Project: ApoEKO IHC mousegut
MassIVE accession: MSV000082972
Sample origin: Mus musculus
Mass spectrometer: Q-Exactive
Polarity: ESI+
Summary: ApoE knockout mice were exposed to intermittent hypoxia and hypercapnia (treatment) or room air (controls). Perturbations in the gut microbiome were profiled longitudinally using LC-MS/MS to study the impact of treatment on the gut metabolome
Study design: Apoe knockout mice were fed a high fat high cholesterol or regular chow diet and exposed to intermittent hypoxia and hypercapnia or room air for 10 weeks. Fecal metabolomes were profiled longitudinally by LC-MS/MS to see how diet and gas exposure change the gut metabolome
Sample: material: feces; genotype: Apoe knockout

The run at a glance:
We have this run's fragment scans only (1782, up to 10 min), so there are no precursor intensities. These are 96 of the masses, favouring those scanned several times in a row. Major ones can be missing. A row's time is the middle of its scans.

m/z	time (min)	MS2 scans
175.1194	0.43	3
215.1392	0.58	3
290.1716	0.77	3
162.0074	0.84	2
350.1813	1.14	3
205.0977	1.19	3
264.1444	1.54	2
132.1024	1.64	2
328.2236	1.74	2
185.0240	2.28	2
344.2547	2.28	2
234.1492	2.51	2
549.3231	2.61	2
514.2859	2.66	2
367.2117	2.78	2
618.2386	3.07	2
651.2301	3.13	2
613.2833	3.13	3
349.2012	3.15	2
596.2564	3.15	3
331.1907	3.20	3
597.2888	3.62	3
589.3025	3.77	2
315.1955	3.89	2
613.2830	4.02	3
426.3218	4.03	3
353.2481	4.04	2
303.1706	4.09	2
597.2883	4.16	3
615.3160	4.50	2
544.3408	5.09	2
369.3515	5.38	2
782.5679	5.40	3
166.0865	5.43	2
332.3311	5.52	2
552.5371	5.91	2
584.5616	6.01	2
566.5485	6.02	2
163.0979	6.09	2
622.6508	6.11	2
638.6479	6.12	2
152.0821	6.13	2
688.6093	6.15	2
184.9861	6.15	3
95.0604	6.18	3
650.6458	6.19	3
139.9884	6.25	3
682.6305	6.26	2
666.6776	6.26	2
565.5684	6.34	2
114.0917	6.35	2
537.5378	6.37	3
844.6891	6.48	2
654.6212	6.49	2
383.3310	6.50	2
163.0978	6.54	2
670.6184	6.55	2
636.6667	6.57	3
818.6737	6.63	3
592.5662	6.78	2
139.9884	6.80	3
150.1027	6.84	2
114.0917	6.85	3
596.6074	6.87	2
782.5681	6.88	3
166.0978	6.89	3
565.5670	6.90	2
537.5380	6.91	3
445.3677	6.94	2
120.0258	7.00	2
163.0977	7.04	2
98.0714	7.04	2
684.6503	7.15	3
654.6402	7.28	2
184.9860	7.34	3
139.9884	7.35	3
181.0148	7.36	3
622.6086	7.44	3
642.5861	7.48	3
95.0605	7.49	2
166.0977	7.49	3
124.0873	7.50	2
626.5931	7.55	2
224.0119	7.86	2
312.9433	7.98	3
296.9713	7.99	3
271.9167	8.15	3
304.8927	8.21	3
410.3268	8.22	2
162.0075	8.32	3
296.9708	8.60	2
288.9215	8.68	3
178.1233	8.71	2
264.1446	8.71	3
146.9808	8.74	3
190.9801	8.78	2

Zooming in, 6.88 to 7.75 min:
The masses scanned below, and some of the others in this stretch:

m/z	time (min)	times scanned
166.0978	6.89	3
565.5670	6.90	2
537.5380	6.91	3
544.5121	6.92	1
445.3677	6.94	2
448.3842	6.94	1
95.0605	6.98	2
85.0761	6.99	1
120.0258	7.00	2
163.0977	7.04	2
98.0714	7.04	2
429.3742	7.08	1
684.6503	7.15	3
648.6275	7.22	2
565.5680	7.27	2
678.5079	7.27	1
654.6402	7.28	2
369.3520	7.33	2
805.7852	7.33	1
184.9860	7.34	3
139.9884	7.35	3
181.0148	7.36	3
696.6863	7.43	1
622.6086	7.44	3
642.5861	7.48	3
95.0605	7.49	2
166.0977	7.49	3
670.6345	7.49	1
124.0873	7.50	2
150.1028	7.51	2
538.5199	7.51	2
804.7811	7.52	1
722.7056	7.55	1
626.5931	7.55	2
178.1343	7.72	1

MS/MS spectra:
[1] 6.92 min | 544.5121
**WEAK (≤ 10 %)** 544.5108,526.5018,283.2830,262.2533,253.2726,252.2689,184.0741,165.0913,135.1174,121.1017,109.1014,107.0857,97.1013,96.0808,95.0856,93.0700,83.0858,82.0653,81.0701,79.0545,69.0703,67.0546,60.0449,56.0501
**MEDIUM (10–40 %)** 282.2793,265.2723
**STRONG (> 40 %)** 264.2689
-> Peaks explained: 282.2793 C18H36NO+, 264.2689 C18H34N+, 262.2533 C18H32N+, 252.2689 C17H34N+, 82.0653 C5H8N+. Fragments are those of a ceramide. Mass fits Cer 18:1;O2/18:2, C36H67NO3, as [M+H-H2O]+. Double-bond positions are not determined.

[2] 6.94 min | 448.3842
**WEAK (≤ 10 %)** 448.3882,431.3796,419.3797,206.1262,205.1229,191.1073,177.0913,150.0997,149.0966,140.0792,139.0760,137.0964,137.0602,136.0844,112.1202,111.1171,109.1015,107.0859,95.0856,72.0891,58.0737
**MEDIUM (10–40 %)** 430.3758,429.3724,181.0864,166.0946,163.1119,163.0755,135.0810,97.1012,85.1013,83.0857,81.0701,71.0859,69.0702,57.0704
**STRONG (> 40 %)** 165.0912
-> Fragments with one fitting formula: 135.0810 C9H11O+, 83.0857 C6H11+, 71.0859 C5H11+, 69.0702 C5H9+, 57.0704 C4H9+.

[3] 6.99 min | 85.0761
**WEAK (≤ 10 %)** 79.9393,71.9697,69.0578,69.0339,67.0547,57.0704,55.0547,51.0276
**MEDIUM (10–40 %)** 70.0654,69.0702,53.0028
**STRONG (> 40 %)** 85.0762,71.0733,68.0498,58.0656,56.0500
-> Neutral losses: NH3 to 68.0498, HCN to 58.0656. Assigned ions: 68.0498 C4H6N+, 58.0656 C3H8N+, 56.0500 C3H6N+. Composition C4H9N2+; not identified further. Estimated probability 1.00.

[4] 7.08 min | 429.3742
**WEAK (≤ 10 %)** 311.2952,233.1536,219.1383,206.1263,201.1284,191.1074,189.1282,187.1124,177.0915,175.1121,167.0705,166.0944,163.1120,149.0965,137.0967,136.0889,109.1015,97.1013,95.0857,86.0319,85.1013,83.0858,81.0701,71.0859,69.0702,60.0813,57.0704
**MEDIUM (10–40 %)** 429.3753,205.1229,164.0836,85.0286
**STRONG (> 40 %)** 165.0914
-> Peaks explained: 205.1229 C13H17O2+, 165.0914 C10H13O2+, 85.0286 C4H5O2+. [M+H]+ of C29H48O2; a weak lead is CC(=CCCC(C)CCCC1(C)CCc2c(C)c(O)c(C)c(C)c2O1)CCCC(C)C or something close to it. Estimated probability 0.50. Likely class: Prenol lipids.
Structure candidates for C29H48O2 [M+H]+, most likely first: CC(=CCCC(C)CCCC1(C)CCc2c(C)c(O)c(C)c(C)c2O1)CCCC(C)C, p=0.36 | Cc1c(C)c2c(c(C)c1O)CCC(C)(CCCC(C)CCCC(C)CCC1CC1C)O2, p=0.04 | something else, p=0.60

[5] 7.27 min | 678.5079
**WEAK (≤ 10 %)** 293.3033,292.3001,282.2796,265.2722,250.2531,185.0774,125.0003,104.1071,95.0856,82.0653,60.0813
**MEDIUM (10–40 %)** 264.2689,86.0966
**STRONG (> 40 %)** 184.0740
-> Assigned product ions: 264.2689 C18H34N+, 184.0740 C5H15NO4P+, 86.0966 C5H12N+. Level 3: PC 28:0 | C36H72NO8P | [M+H]+.

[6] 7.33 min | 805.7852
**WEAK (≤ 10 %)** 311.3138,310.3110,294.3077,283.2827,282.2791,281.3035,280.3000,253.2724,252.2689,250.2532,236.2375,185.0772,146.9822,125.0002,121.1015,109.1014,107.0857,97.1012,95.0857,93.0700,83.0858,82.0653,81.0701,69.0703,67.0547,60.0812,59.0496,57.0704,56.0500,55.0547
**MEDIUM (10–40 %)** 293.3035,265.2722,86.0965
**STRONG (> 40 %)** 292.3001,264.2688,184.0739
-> Fragments with one fitting formula: 95.0857 C7H11+, 86.0965 C5H12N+, 82.0653 C5H8N+, 81.0701 C6H9+.

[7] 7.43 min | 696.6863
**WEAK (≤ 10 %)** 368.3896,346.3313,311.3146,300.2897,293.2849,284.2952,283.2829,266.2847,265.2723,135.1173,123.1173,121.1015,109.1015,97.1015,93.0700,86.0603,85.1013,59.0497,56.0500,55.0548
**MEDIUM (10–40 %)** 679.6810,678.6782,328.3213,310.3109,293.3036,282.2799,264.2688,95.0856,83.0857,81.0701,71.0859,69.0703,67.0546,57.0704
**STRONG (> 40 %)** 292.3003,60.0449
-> Fragment formulas: 292.3003 C20H38N+, 60.0449 C2H6NO+. Likely formula C44H89NO4 ([M+H]+, ion C44H90NO4+). Estimated probability 0.99. Likely class: Sphingolipids.

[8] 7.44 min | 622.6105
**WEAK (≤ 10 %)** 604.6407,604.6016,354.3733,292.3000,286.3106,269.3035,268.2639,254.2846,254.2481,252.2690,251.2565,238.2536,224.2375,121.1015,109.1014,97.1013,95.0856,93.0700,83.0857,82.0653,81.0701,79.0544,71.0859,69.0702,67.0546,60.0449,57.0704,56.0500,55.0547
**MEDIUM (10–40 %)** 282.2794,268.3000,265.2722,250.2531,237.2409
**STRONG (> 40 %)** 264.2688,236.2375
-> Assigned product ions: 268.3000 C18H38N+, 264.2688 C18H34N+, 236.2375 C16H30N+. Likely formula C40H79NO3 ([M+H]+, ion C40H80NO3+). Estimated probability 0.97. Likely class: Sphingolipids.

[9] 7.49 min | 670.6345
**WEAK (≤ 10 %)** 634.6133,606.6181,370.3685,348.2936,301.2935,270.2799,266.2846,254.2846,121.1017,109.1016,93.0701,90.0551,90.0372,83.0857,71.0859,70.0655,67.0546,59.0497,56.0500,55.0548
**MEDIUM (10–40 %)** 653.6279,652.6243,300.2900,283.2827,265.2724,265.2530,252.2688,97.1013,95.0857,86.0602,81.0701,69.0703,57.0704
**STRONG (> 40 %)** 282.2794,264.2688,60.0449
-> Fragments: 282.2794 C18H36NO+, 264.2688 C18H34N+, 60.0449 C2H6NO+. Composition C41H84NO5+; not identified further. Estimated probability 0.99. Likely class: Sphingolipids.

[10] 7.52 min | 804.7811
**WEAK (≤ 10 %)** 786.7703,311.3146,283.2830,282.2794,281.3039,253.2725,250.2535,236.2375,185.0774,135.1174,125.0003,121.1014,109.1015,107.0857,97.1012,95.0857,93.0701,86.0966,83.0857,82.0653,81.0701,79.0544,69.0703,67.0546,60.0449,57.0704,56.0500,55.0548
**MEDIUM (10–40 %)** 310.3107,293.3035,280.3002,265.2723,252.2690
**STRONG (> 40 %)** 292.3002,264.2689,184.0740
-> Fragments with one fitting formula: 95.0857 C7H11+, 86.0966 C5H12N+, 82.0653 C5H8N+, 81.0701 C6H9+.

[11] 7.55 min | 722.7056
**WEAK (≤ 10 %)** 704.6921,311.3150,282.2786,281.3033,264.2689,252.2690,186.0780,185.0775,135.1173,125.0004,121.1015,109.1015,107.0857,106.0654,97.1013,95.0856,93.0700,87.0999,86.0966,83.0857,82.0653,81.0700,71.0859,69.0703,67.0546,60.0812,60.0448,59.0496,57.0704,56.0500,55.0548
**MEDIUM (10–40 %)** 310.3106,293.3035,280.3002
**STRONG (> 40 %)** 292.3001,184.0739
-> Fragments with one fitting formula: 86.0966 C5H12N+, 82.0653 C5H8N+.

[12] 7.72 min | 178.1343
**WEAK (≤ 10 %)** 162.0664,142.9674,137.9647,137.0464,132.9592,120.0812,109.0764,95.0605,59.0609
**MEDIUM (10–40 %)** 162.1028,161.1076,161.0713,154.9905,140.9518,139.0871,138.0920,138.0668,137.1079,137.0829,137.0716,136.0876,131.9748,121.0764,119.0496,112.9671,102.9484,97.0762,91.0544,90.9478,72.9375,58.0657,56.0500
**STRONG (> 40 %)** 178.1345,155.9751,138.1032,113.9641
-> Neutral losses: NH3 to 161.1076, C3H6 to 136.0876. Ion formula probably C10H16N3+. This ion alone may not settle the call.

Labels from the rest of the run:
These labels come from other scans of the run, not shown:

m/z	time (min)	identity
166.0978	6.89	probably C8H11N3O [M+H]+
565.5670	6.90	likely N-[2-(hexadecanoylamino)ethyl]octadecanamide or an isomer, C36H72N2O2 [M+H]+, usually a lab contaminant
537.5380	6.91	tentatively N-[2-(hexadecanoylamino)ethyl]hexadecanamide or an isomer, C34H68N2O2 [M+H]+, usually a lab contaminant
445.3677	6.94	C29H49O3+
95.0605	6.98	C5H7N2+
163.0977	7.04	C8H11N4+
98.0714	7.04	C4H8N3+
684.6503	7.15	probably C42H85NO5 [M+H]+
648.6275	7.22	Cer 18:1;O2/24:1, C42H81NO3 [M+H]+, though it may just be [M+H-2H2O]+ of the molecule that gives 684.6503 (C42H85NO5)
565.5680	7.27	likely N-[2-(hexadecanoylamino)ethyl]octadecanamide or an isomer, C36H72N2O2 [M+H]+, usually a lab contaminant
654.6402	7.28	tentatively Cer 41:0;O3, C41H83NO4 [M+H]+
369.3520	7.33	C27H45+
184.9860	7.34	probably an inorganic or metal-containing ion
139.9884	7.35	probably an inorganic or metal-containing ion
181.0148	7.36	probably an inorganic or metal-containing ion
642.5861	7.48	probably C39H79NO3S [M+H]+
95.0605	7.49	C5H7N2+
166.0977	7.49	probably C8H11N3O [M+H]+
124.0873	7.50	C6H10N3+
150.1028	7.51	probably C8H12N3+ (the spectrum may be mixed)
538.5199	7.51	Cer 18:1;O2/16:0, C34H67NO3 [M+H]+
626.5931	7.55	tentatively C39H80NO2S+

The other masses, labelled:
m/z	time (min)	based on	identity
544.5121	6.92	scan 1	Cer 18:1;O2/18:2, C36H67NO3 [M+H-H2O]+
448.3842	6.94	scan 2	unknown
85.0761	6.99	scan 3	C4H9N2+
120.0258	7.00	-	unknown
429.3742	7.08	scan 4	tentatively CC(=CCCC(C)CCCC1(C)CCc2c(C)c(O)c(C)c(C)c2O1)CCCC(C)C or an isomer, C29H48O2 [M+H]+
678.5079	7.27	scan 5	PC 28:0, C36H72NO8P [M+H]+
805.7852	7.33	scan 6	unknown
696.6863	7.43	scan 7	probably C44H89NO4 [M+H]+
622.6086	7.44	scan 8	probably C40H79NO3 [M+H]+
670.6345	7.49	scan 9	C41H84NO5+
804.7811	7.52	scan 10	unknown
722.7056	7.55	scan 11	unknown
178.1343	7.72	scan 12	tentatively C10H16N3+